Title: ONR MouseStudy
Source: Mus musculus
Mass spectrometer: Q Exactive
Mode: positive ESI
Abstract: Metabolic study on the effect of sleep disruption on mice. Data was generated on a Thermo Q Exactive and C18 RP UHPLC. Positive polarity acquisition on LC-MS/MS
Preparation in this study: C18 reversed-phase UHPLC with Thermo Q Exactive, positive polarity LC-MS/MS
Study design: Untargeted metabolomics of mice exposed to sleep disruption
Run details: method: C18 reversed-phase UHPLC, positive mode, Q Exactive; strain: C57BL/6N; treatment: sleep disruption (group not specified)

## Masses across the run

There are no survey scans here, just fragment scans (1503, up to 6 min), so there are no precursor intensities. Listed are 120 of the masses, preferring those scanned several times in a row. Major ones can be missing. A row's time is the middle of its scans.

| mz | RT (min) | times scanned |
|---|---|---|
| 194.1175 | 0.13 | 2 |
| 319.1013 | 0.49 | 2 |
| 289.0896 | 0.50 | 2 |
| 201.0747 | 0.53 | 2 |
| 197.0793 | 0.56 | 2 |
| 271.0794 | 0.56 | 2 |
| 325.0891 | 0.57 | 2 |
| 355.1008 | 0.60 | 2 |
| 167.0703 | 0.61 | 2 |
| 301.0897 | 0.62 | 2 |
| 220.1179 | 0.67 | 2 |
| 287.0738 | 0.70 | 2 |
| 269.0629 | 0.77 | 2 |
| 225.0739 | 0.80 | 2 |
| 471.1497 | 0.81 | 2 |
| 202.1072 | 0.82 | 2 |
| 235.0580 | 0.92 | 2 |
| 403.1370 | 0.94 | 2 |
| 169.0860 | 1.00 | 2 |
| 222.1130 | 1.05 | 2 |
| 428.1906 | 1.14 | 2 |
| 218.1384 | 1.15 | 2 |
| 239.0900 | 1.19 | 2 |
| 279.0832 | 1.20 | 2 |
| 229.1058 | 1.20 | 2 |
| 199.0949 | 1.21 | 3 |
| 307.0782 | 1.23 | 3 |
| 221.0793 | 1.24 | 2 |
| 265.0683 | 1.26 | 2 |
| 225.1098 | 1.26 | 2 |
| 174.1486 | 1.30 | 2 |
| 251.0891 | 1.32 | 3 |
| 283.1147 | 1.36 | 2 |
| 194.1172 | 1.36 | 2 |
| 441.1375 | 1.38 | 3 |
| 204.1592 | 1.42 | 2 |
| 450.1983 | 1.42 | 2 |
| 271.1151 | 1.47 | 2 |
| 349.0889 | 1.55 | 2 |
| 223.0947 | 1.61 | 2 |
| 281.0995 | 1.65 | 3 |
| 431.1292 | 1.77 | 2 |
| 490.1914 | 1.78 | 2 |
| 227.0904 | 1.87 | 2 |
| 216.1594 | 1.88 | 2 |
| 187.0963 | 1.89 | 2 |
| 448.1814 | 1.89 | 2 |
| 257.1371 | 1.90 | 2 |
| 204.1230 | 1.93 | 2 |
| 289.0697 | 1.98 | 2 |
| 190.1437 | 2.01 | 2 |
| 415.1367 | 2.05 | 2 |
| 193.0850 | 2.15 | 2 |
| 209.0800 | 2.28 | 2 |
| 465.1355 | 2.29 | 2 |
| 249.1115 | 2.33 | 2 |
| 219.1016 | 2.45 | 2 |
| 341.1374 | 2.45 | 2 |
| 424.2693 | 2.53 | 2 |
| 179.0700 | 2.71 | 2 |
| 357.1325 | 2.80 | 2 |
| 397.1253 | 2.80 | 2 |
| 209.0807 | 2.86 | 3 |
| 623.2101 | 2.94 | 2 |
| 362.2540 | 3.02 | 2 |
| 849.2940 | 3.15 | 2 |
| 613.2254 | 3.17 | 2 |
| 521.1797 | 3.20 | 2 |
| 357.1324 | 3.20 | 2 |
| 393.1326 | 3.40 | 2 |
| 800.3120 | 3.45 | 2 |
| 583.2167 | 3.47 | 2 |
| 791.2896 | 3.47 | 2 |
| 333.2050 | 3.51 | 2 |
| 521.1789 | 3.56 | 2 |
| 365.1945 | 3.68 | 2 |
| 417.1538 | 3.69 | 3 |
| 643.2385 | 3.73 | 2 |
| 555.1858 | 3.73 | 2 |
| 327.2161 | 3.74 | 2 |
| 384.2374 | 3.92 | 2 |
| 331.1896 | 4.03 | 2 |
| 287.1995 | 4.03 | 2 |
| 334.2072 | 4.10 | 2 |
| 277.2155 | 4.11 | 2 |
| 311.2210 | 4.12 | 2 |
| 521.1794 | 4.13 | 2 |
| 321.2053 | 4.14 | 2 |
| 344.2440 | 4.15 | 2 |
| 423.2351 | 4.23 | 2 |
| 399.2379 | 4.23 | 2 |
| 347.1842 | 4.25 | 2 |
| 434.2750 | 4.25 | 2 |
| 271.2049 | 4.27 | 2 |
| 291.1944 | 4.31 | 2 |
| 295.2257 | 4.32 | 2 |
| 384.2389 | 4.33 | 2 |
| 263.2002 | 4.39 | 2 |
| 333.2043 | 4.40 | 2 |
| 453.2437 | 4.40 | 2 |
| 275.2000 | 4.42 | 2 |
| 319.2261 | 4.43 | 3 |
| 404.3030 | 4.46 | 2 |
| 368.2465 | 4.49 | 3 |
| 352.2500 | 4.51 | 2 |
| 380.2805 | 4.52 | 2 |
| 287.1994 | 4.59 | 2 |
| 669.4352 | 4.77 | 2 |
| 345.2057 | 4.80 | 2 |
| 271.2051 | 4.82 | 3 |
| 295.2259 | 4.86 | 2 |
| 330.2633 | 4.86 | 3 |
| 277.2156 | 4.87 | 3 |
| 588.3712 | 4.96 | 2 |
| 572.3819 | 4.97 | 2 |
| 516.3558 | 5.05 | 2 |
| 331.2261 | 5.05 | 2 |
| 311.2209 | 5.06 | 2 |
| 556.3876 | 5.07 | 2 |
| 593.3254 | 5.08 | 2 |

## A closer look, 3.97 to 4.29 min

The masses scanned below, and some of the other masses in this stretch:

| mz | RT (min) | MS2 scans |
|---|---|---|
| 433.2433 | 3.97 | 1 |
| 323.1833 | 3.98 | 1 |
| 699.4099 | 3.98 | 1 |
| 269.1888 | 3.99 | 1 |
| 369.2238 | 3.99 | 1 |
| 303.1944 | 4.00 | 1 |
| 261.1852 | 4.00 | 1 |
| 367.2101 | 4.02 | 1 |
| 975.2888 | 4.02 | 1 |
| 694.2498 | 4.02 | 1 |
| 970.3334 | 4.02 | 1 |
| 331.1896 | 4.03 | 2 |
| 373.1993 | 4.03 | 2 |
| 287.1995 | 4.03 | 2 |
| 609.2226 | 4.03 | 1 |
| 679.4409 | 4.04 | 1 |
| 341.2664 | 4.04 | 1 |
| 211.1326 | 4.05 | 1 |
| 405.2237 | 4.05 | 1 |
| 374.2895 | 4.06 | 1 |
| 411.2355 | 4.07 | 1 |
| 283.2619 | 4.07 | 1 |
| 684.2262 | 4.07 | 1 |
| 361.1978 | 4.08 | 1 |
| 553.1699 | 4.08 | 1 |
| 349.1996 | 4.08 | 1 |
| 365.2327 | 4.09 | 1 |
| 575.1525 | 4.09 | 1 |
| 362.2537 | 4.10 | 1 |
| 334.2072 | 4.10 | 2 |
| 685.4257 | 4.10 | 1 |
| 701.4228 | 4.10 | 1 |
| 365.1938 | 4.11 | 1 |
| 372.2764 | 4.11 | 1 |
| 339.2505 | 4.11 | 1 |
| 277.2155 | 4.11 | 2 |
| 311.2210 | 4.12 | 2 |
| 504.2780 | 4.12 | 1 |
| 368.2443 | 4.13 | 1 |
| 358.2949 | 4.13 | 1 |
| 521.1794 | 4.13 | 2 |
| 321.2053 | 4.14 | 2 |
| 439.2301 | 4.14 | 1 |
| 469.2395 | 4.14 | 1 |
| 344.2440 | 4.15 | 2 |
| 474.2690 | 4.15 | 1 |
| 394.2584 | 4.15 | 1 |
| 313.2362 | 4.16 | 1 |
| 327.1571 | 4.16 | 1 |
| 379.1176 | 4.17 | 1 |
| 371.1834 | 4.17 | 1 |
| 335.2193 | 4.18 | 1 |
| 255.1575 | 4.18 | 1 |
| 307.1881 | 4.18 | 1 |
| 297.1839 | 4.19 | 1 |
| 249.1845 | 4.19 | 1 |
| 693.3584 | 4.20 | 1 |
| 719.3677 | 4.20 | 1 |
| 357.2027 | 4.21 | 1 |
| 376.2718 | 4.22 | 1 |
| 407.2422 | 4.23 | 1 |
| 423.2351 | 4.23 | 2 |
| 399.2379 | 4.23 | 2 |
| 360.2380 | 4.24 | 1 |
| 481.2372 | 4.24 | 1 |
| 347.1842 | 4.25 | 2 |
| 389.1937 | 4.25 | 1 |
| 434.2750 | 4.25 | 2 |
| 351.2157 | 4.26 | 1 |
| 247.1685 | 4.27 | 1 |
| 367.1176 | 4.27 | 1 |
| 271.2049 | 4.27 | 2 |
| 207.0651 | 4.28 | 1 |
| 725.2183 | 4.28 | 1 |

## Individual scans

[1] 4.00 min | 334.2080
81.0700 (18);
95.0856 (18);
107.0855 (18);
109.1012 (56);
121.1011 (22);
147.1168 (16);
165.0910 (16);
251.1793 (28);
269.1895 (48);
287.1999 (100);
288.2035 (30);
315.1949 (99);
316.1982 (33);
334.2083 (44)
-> Best ion formula, uncertain: C20H29O4+. What was isolated is the M+1 isotope of that ion. Confidence 0.72.

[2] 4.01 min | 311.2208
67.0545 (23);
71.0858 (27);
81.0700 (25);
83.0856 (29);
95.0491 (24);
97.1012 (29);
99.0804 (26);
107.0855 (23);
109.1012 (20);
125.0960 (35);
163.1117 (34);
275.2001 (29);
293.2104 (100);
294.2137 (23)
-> Ion formula C18H31O4+; adduct and structure open. Confidence 1.00.
Peaks: 293.2104: C18H29O3+ loss of H2O; 275.2001: C18H27O2+ loss of 2 H2O; 163.1117: C11H15O+; 125.0960: C8H13O+; 109.1012: C8H13+; 107.0855: C8H11+; 99.0804: C6H11O+; 97.1012: C7H13+; 95.0491: C6H7O+; 83.0856: C6H11+; 81.0700: C6H9+; 71.0858: C5H11+; 67.0545: C5H7+

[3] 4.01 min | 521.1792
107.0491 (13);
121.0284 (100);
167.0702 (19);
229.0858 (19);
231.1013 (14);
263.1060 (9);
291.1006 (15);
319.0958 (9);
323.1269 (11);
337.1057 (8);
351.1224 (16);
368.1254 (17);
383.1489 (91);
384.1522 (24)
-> Ion C29H29O9+, likely [M+H]+ of C29H28O9; structure open. Confidence 0.71.
Peaks: 383.1489: C22H23O6+; 368.1254: C21H20O6+•; 351.1224: C21H19O5+; 337.1057: C20H17O5+; 323.1269: C20H19O4+; 319.0958: C20H15O4+; 291.1006: C19H15O3+; 263.1060: C18H15O2+; 231.1013: C14H15O3+; 229.0858: C14H13O3+; 167.0702: C9H11O3+; 121.0284: C7H5O2+; 107.0491: C7H7O+

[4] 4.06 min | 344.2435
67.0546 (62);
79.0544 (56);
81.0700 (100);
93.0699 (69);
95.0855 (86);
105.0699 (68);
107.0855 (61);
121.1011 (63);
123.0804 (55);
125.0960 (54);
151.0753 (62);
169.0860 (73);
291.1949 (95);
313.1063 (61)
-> Tentatively the lipid FA 18:3;O3 (C18H30O5, [M+NH4]+). Confidence 0.55.
Peaks: 291.1949: C18H27O3+ loss of 2 H2O + NH3; 169.0860: C9H13O3+; 151.0753: C9H11O2+; 125.0960: C8H13O+; 123.0804: C8H11O+; 121.1011: C9H13+; 107.0855: C8H11+; 105.0699: C8H9+; 95.0855: C7H11+; 93.0699: C7H9+; 81.0700: C6H9+; 79.0544: C6H7+; 67.0546: C5H7+

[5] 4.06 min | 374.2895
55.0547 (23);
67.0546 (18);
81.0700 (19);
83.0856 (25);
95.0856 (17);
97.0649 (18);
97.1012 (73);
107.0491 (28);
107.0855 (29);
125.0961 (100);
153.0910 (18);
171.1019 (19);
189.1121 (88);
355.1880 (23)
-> Best ion formula, uncertain: C20H40NO5+. This scan alone may not settle the call. Confidence 0.72.
Peaks: 189.1121: C9H17O4+; 171.1019: C9H15O3+; 153.0910: C9H13O2+; 125.0961: C8H13O+; 107.0855: C8H11+; 107.0491: C7H7O+; 97.1012: C7H13+; 97.0649: C6H9O+; 95.0856: C7H11+; 83.0856: C6H11+; 81.0700: C6H9+; 67.0546: C5H7+; 55.0547: C4H7+

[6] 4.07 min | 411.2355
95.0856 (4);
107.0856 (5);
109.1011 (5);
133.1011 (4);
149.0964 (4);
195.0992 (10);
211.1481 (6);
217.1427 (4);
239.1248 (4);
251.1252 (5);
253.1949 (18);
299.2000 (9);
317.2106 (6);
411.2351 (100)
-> Ion C20H36NaO7+, likely [M+Na]+ of C20H36O7; structure open. This scan alone may not settle the call. Confidence 0.92.
Peaks: 411.2351: C20H36NaO7+ precursor; 253.1949: C19H25+; 251.1252: C12H20NaO4+; 239.1248: C11H20NaO4+; 217.1427: C11H21O4+; 211.1481: C16H19+; 195.0992: C9H16NaO3+; 149.0964: C10H13O+; 133.1011: C10H13+; 109.1011: C8H13+; 107.0856: C8H11+; 95.0856: C7H11+

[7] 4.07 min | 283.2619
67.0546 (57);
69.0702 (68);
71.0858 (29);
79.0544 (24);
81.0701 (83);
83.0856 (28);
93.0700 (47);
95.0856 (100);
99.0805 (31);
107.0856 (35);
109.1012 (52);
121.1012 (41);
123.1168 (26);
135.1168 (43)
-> Ion formula C18H35O2+; adduct and structure open. Confidence 0.97.
Peaks: 135.1168: C10H15+; 123.1168: C9H15+; 121.1012: C9H13+; 109.1012: C8H13+; 107.0856: C8H11+; 99.0805: C6H11O+; 95.0856: C7H11+; 93.0700: C7H9+; 83.0856: C6H11+; 81.0701: C6H9+; 79.0544: C6H7+; 71.0858: C5H11+; 69.0702: C5H9+; 67.0546: C5H7+

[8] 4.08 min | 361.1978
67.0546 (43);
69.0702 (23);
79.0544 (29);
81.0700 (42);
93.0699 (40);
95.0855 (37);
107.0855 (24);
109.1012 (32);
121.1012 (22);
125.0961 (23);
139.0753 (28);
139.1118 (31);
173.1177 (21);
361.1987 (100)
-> Ion formula C19H30NaO5+; adduct and structure open. This ion alone may not settle the call. Confidence 0.92.
Peaks: 361.1987: C19H30NaO5+ precursor; 173.1177: C9H17O3+; 139.1118: C9H15O+; 139.0753: C8H11O2+; 125.0961: C8H13O+; 121.1012: C9H13+; 109.1012: C8H13+; 107.0855: C8H11+; 95.0855: C7H11+; 93.0699: C7H9+; 81.0700: C6H9+; 79.0544: C6H7+; 69.0702: C5H9+; 67.0546: C5H7+

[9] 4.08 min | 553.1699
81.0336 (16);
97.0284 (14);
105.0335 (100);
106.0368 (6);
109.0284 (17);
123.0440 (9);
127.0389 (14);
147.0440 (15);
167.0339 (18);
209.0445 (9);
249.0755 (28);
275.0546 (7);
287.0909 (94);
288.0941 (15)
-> Ion formula C29H29O11+; adduct and structure open. Confidence 1.00.
Peaks: 287.0909: C16H15O5+; 275.0546: C14H11O6+; 249.0755: C13H13O5+; 209.0445: C10H9O5+; 167.0339: C8H7O4+; 147.0440: C9H7O2+; 127.0389: C6H7O3+; 123.0440: C7H7O2+; 109.0284: C6H5O2+; 105.0335: C7H5O+; 97.0284: C5H5O2+; 81.0336: C5H5O+

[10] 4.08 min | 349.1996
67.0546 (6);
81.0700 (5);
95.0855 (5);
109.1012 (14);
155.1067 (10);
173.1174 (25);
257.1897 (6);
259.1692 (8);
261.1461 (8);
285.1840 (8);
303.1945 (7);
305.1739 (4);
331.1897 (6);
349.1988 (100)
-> Best ion formula, uncertain: C18H30NaO5+. This scan alone may not settle the call. Confidence 0.64.
Peaks: 349.1988: C18H30NaO5+ precursor; 331.1897: C18H28NaO4+ loss of H2O; 303.1945: C17H28NaO3+ loss of CH2O2; 285.1840: C17H26NaO2+ loss of CH2O2 + H2O; 261.1461: C14H22NaO3+ loss of C4H8O2; 259.1692: C17H23O2+; 257.1897: C18H25O+; 173.1174: C9H17O3+; 155.1067: C9H15O2+; 109.1012: C8H13+; 95.0855: C7H11+; 81.0700: C6H9+; 67.0546: C5H7+

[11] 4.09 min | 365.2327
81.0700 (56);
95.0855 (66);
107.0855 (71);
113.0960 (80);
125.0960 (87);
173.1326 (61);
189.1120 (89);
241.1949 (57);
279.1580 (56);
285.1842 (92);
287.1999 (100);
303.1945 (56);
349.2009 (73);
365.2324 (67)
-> Ion C21H33O5+, likely [M+H]+ of C21H32O5; structure open. This scan alone may not settle the call. Confidence 0.72.
Peaks: 365.2324: C21H33O5+ precursor; 349.2009: C20H29O5+ loss of CH4; 303.1945: C19H27O3+ loss of C2H6O2; 287.1999: C19H27O2+ loss of C2H6O3; 285.1842: C19H25O2+; 279.1580: C16H23O4+ loss of C5H10O; 241.1949: C18H25+; 189.1120: C9H17O4+; 173.1326: C13H17+; 125.0960: C8H13O+; 113.0960: C7H13O+; 107.0855: C8H11+; 95.0855: C7H11+; 81.0700: C6H9+

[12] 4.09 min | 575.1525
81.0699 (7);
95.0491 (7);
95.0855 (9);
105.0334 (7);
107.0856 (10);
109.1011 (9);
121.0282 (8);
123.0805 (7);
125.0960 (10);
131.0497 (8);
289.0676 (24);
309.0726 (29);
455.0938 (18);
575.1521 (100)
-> Ion C29H28NaO11+, likely [M+Na]+ of C29H28O11; structure open. Confidence 0.92. Likely class: Flavonoids. This ion alone may not settle the call.
Peaks: 575.1521: C29H28NaO11+ precursor; 455.0938: C21H20NaO10+; 309.0726: C16H14NaO5+; 289.0676: C13H14NaO6+; 131.0497: C9H7O+; 125.0960: C8H13O+; 123.0805: C8H11O+; 121.0282: C7H5O2+; 109.1011: C8H13+; 107.0856: C8H11+; 105.0334: C7H5O+; 95.0855: C7H11+; 95.0491: C6H7O+; 81.0699: C6H9+

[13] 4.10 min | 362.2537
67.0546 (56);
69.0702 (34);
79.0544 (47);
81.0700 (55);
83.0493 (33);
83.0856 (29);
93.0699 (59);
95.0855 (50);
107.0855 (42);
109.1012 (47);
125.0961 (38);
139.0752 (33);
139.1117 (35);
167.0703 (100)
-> Ion C18H36NO6+, likely [M+NH4]+ of C18H32O6; structure open. This scan alone may not settle the call. Confidence 0.83.
Peaks: 167.0703: C9H11O3+; 139.1117: C9H15O+; 139.0752: C8H11O2+; 125.0961: C8H13O+; 109.1012: C8H13+; 107.0855: C8H11+; 95.0855: C7H11+; 93.0699: C7H9+; 83.0856: C6H11+; 83.0493: C5H7O+; 81.0700: C6H9+; 79.0544: C6H7+; 69.0702: C5H9+; 67.0546: C5H7+

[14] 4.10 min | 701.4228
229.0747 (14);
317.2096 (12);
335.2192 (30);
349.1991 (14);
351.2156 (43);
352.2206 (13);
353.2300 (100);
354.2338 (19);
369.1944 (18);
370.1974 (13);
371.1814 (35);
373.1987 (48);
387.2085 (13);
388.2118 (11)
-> Ranked ion formulas (unconfirmed): C42H55F2N4O3+ 0.29. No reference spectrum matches.

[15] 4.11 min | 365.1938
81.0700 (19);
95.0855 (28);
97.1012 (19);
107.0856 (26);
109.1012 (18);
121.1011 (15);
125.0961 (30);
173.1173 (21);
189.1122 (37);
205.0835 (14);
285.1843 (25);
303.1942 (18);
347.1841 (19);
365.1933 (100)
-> Best ion formula, uncertain: C20H29O6+. This scan alone may not settle the call. Confidence 0.71.
Peaks: 365.1933: C20H29O6+ precursor; 347.1841: C20H27O5+ loss of H2O; 303.1942: C19H27O3+ loss of CH2O3; 285.1843: C19H25O2+ loss of CH4O4; 189.1122: C9H17O4+; 173.1173: C9H17O3+; 125.0961: C8H13O+; 121.1011: C9H13+; 109.1012: C8H13+; 107.0856: C8H11+; 97.1012: C7H13+; 95.0855: C7H11+; 81.0700: C6H9+

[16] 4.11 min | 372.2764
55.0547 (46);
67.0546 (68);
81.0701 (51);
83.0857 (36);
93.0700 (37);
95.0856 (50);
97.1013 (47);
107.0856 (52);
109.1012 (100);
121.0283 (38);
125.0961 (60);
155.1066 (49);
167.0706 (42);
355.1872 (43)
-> Best ion formula, uncertain: C20H38NO5+. This scan alone may not settle the call. Confidence 0.70.
Peaks: 167.0706: C9H11O3+; 155.1066: C9H15O2+; 125.0961: C8H13O+; 121.0283: C7H5O2+; 109.1012: C8H13+; 107.0856: C8H11+; 97.1013: C7H13+; 95.0856: C7H11+; 93.0700: C7H9+; 83.0857: C6H11+; 81.0701: C6H9+; 67.0546: C5H7+; 55.0547: C4H7+
Possible structures for C20H34O5 [M+NH4]+ (probability): 13,14-dihydro-15-keto-PGF2alpha (LMFA03010027), CCCCCC(=O)CCC1C(O)CC(O)C1CC=CCCCC(=O)O, p=23%; something else, p=77%

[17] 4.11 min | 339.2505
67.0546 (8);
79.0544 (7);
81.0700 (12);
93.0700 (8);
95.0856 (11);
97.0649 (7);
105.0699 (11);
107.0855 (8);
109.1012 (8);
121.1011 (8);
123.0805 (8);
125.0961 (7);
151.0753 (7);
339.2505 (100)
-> Ion formula C20H35O4+; adduct and structure open. Confidence 1.00.
Peaks: 339.2505: C20H35O4+ precursor; 151.0753: C9H11O2+; 125.0961: C8H13O+; 123.0805: C8H11O+; 121.1011: C9H13+; 109.1012: C8H13+; 107.0855: C8H11+; 105.0699: C8H9+; 97.0649: C6H9O+; 95.0856: C7H11+; 93.0700: C7H9+; 81.0700: C6H9+; 79.0544: C6H7+; 67.0546: C5H7+

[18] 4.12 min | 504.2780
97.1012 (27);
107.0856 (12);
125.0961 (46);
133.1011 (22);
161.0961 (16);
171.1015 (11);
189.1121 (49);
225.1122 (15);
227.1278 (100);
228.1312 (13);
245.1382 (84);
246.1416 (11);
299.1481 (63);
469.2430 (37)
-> Neutral losses: H2O + NH3 to 469.2430. Fragments with one fitting formula: 133.1011 C10H13+, 107.0856 C8H11+, 97.1012 C7H13+. Ranked ion formulas (unconfirmed): C24H42NO10+ 0.41; C28H42NO5S+ 0.11. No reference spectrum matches.

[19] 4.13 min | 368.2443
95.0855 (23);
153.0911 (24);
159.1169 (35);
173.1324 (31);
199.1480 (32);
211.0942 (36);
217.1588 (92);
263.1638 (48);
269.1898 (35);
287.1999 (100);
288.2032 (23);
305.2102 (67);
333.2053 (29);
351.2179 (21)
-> Ion C20H34NO5+, likely [M+NH4]+ of C20H30O5; structure open. This scan alone may not settle the call. Confidence 0.77.
Peaks: 351.2179: C20H31O5+ loss of NH3; 333.2053: C20H29O4+ loss of H2O + NH3; 305.2102: C19H29O3+ loss of CH5NO2; 287.1999: C19H27O2+; 269.1898: C19H25O+; 263.1638: C16H23O3+; 217.1588: C15H21O+; 199.1480: C15H19+; 173.1324: C13H17+; 159.1169: C12H15+; 153.0911: C9H13O2+; 95.0855: C7H11+

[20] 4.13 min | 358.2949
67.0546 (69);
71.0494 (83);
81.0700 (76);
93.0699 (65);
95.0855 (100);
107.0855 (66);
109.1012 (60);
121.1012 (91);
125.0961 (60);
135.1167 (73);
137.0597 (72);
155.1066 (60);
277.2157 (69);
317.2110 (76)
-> Ion C20H40NO4+, likely [M+NH4]+ of C20H36O4; structure open. Confidence 0.81.
Peaks: 277.2157: C18H29O2+; 155.1066: C9H15O2+; 137.0597: C8H9O2+; 135.1167: C10H15+; 125.0961: C8H13O+; 121.1012: C9H13+; 109.1012: C8H13+; 107.0855: C8H11+; 95.0855: C7H11+; 93.0699: C7H9+; 81.0700: C6H9+; 71.0494: C4H7O+; 67.0546: C5H7+

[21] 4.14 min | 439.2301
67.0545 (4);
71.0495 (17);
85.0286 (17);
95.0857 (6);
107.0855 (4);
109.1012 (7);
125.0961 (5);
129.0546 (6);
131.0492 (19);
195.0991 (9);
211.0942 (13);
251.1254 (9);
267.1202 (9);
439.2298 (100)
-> Ion C21H36NaO8+, likely [M+Na]+ of C21H36O8; structure open. Confidence 0.97.
Peaks: 439.2298: C21H36NaO8+ precursor; 267.1202: C12H20NaO5+; 251.1254: C12H20NaO4+; 211.0942: C9H16NaO4+; 195.0991: C9H16NaO3+; 131.0492: C9H7O+; 129.0546: C6H9O3+; 125.0961: C8H13O+; 109.1012: C8H13+; 107.0855: C8H11+; 95.0857: C7H11+; 85.0286: C4H5O2+; 71.0495: C4H7O+; 67.0545: C5H7+

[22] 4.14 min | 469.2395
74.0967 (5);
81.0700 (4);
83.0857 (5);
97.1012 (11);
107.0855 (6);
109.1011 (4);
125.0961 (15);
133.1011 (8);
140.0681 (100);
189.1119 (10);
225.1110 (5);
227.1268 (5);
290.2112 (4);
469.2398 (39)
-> Best ion formula, uncertain: C22H38NaO9+. This ion alone may not settle the call. Some main peaks are unassigned, so the spectrum may be mixed.

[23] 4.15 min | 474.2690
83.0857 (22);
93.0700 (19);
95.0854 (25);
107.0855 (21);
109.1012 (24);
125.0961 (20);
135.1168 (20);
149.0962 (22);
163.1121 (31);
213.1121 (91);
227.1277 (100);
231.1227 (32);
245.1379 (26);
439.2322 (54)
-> Neutral losses: H2O + NH3 to 439.2322. Fragments with one fitting formula: 135.1168 C10H15+, 109.1012 C8H13+, 107.0855 C8H11+, 95.0854 C7H11+, 93.0700 C7H9+, 83.0857 C6H11+. Ranked ion formulas (unconfirmed): C23H40NO9+ 0.49. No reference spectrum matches.

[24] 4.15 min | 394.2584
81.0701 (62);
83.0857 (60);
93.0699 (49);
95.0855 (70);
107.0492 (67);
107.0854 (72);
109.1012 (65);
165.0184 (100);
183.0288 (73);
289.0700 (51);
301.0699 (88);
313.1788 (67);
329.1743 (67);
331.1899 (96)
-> Best ion formula, uncertain: C22H36NO5+. Confidence 0.83.
Peaks: 331.1899: C20H27O4+; 313.1788: C20H25O3+; 183.0288: C8H7O5+; 165.0184: C8H5O4+; 109.1012: C8H13+; 107.0854: C8H11+; 107.0492: C7H7O+; 95.0855: C7H11+; 93.0699: C7H9+; 83.0857: C6H11+; 81.0701: C6H9+

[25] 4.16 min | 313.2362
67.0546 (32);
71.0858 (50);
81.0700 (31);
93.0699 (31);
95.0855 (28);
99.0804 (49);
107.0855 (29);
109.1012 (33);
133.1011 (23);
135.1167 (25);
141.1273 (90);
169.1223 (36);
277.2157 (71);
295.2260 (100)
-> Level 3: related to FA 18:2;O, with +O (+15.9949 Da). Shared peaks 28, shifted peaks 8. Formula C18H32O4, [M+H]+. The formula is firmer than the structure.
Peaks: 295.2260: C18H31O3+ loss of H2O; 277.2157: C18H29O2+ loss of 2 H2O; 169.1223: C10H17O2+; 135.1167: C10H15+; 133.1011: C10H13+; 109.1012: C8H13+; 107.0855: C8H11+; 99.0804: C6H11O+; 95.0855: C7H11+; 93.0699: C7H9+; 81.0700: C6H9+; 71.0858: C5H11+; 67.0546: C5H7+

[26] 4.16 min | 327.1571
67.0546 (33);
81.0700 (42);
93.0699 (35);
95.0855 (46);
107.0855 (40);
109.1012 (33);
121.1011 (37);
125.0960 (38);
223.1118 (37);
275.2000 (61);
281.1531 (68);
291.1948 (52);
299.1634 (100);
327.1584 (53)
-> Best ion formula, uncertain: C20H23O4+. Confidence 0.77.
Peaks: 327.1584: C20H23O4+ precursor; 299.1634: C19H23O3+ loss of CO; 281.1531: C19H21O2+ loss of CH2O2; 223.1118: C16H15O+; 125.0960: C8H13O+; 121.1011: C9H13+; 109.1012: C8H13+; 107.0855: C8H11+; 95.0855: C7H11+; 93.0699: C7H9+; 81.0700: C6H9+; 67.0546: C5H7+

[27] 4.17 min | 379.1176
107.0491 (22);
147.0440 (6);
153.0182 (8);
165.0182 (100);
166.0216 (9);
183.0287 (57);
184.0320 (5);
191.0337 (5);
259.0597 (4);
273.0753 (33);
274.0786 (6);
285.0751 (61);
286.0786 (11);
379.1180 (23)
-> Ion C22H19O6+, likely [M+H]+ of C22H18O6; structure open. Confidence 1.00. Likely class: Diarylheptanoids.
Peaks: 379.1180: C22H19O6+ precursor; 285.0751: C16H13O5+ loss of C6H6O; 273.0753: C15H13O5+; 259.0597: C14H11O5+; 191.0337: C10H7O4+; 183.0287: C8H7O5+; 165.0182: C8H5O4+; 153.0182: C7H5O4+; 147.0440: C9H7O2+; 107.0491: C7H7O+
Possible structures for C22H18O6 [M+H]+ (probability): Phelligrin A, O=C1CC(c2ccc(O)cc2)Oc2cc(O)c(Cc3ccccc3O)c(O)c21, p=10%; O=C1CC(c2ccc(O)cc2)Oc2c(Cc3ccccc3O)c(O)cc(O)c21 (in silico), p=4%; something else, p=86%

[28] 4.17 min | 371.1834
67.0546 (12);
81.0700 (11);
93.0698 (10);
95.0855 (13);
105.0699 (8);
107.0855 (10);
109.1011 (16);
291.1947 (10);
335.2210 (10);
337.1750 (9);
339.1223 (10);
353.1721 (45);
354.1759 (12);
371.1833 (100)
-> Elutes with scan 4, and together they fit one molecule, C18H30O5, as [M+NH4]+ there and [M+2Na-H]+ here. Without that clue: Ion C20H28NaO5+, likely [M+Na]+ of C20H28O5; structure open. This scan alone may not settle the call. Confidence 0.87.
Peaks: 371.1833: C20H28NaO5+ precursor; 353.1721: C20H26NaO4+ loss of H2O; 109.1011: C8H13+; 107.0855: C8H11+; 105.0699: C8H9+; 95.0855: C7H11+; 93.0698: C7H9+; 81.0700: C6H9+; 67.0546: C5H7+

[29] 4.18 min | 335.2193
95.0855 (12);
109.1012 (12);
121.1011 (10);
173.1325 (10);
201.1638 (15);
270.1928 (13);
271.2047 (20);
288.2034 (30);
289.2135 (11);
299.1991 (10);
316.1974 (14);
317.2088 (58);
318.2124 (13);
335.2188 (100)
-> Comes out with scan 25, and the two masses fit one molecule, C18H32O4, as [M+H]+ there and [M+Na]+ here. Without that clue: Neutral losses: H2O to 317.2088, 2 H2O to 299.1991, CH2O2 to 289.2135, CH2O2 + H2O to 271.2047. Fragments with one fitting formula: 121.1011 C9H13+, 109.1012 C8H13+, 95.0855 C7H11+. No confident formula. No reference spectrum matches.

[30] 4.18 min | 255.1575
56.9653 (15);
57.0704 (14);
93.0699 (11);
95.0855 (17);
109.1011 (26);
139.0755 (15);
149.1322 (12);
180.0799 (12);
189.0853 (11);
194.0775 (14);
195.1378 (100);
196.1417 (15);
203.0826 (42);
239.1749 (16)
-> Ion C14H23O4+, likely [M+H]+ of C14H22O4; structure open. This scan alone may not settle the call. Confidence 0.83.
Peaks: 195.1378: C12H19O2+ loss of C2H4O2; 149.1322: C11H17+; 139.0755: C8H11O2+; 109.1011: C8H13+; 95.0855: C7H11+; 93.0699: C7H9+; 57.0704: C4H9+

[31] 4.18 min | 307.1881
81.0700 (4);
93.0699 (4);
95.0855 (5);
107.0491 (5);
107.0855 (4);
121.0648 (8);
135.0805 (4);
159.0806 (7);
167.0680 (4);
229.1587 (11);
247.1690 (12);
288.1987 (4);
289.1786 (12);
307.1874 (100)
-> Neutral losses: H2O to 289.1786, C2H4O2 to 247.1690. Ranked ion formulas (unconfirmed): C18H27O4+ 0.78; C16H28NaO4+ 0.19. Assuming C18H27O4+: fragments: 289.1786 C18H25O3+, 247.1690 C16H23O2+, 229.1587 C16H21O+, 159.0806 C11H11O+, 135.0805 C9H11O+, 121.0648 C8H9O+, 107.0855 C8H11+, 107.0491 C7H7O+, 95.0855 C7H11+, 93.0699 C7H9+, 81.0700 C6H9+. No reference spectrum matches. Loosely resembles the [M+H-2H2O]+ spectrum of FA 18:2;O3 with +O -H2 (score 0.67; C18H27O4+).

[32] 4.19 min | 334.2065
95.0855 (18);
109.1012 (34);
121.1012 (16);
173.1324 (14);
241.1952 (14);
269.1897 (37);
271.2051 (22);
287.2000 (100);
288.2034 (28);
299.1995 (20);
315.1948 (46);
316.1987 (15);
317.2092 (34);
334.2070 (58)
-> Fragments with one fitting formula: 173.1324 C13H17+, 121.1012 C9H13+, 109.1012 C8H13+, 95.0855 C7H11+. No confident formula. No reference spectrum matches.

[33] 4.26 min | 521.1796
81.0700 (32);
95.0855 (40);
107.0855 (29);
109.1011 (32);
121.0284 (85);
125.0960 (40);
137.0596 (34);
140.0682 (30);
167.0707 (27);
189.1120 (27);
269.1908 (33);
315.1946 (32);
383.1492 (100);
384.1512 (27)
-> Ion formula C29H29O9+; adduct and structure open. This scan alone may not settle the call. Confidence 0.91.
Peaks: 383.1492: C22H23O6+; 189.1120: C9H17O4+; 167.0707: C9H11O3+; 137.0596: C8H9O2+; 125.0960: C8H13O+; 121.0284: C7H5O2+; 109.1011: C8H13+; 107.0855: C8H11+; 95.0855: C7H11+; 81.0700: C6H9+

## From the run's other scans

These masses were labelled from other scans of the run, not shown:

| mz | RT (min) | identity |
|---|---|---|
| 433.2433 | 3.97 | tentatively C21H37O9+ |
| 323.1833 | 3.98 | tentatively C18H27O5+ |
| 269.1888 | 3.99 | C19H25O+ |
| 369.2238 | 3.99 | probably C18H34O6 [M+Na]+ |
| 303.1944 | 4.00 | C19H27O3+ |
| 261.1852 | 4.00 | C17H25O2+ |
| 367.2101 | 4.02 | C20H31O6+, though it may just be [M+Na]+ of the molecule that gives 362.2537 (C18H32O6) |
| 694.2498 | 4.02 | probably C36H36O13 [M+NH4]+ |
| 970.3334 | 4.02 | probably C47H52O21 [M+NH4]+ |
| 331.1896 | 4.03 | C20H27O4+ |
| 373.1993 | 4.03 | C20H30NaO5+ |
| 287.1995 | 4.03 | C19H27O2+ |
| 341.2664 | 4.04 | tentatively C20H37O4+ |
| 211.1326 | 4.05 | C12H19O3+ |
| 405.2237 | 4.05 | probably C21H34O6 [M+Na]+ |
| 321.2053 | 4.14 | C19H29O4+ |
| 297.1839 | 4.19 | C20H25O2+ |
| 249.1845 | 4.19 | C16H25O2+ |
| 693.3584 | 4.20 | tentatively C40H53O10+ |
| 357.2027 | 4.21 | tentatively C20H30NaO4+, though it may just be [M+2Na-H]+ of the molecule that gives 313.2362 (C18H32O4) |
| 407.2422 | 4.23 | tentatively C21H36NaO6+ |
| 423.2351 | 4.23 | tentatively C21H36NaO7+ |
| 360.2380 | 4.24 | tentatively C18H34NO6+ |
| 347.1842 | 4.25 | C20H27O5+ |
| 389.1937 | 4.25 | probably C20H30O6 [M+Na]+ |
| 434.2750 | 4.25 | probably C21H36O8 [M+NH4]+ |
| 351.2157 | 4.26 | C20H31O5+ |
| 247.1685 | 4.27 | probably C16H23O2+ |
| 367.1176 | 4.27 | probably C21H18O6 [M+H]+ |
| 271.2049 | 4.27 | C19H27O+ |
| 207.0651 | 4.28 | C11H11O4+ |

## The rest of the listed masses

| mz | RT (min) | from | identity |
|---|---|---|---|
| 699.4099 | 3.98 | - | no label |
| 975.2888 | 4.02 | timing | probably [M+Na]+ of the molecule that gives 970.3334 (C47H52O21) |
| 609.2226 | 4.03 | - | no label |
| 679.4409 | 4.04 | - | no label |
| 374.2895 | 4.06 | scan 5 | tentatively C20H40NO5+ |
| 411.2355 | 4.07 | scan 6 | probably C20H36O7 [M+Na]+ |
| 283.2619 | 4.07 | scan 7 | C18H35O2+ |
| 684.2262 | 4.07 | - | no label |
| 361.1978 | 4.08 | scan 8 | probably C19H30NaO5+ |
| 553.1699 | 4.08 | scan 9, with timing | probably [M+H]+ of the molecule that gives 575.1525 (C29H28O11) |
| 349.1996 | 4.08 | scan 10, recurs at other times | tentatively C18H30NaO5+ (perhaps background, or a peak's tail) |
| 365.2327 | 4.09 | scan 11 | probably C21H32O5 [M+H]+ |
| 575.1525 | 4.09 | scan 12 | probably C29H28O11 [M+Na]+ |
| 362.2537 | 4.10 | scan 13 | probably C18H32O6 [M+NH4]+ |
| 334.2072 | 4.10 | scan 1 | perhaps an isotope peak of C20H29O4+ |
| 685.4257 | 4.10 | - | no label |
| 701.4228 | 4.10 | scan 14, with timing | probably [2M+H]+ of the molecule that gives 368.2443 (C20H30O5) |
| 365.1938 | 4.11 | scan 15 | tentatively C20H29O6+ |
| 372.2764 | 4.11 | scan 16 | tentatively C20H38NO5+ |
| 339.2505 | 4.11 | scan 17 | C20H35O4+ |
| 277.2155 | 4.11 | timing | probably [M+H-2H2O]+ of the molecule that gives 313.2362 (C18H32O4) |
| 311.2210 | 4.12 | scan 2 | C18H31O4+ |
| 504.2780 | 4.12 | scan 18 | no label |
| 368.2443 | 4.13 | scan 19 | probably C20H30O5 [M+NH4]+ |
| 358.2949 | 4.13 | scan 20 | probably C20H36O4 [M+NH4]+ |
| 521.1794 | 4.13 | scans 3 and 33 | probably C29H28O9 [M+H]+ |
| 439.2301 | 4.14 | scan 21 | probably C21H36O8 [M+Na]+ |
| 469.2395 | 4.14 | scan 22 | tentatively C22H38NaO9+ (the spectrum may be mixed) |
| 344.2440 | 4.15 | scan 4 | tentatively FA 18:3;O3, C18H30O5 [M+NH4]+ |
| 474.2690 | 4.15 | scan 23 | no label |
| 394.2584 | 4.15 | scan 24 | tentatively C22H36NO5+ |
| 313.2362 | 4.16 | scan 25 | probably C18H32O4 [M+H]+ |
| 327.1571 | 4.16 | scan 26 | tentatively C20H23O4+ |
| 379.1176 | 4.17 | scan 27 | probably C22H18O6 [M+H]+ |
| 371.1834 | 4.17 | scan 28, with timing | probably C20H28O5 [M+Na]+, though it may just be [M+2Na-H]+ of the molecule that gives 344.2440 (tentatively FA 18:3;O3) |
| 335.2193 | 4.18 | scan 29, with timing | probably [M+Na]+ of the molecule that gives 313.2362 (C18H32O4) |
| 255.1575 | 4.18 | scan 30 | probably C14H22O4 [M+H]+ |
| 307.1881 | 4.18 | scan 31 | no label |
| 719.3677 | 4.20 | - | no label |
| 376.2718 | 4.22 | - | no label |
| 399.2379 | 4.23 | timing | probably [M+H-H2O]+ of the molecule that gives 434.2750 (C21H36O8) |
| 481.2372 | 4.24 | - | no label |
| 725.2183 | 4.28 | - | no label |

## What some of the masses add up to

- At 4.02 min, 2 masses probably come from one molecule, C47H52O21: 970.3334 [M+NH4]+ and 975.2888 [M+Na]+.
- At 4.09 min, 2 masses probably come from one molecule, C29H28O11: 575.1525 [M+Na]+ and 553.1699 [M+H]+.
- At 4.13 min, 2 masses probably come from one molecule, C20H30O5: 368.2443 [M+NH4]+ and 701.4228 [2M+H]+.
- At 4.16 min, 3 masses probably come from one molecule, C18H32O4: 313.2362 [M+H]+, 335.2193 [M+Na]+ and 277.2155 [M+H-2H2O]+.
- At 4.25 min, 2 masses probably come from one molecule, C21H36O8: 434.2750 [M+NH4]+ and 399.2379 [M+H-H2O]+.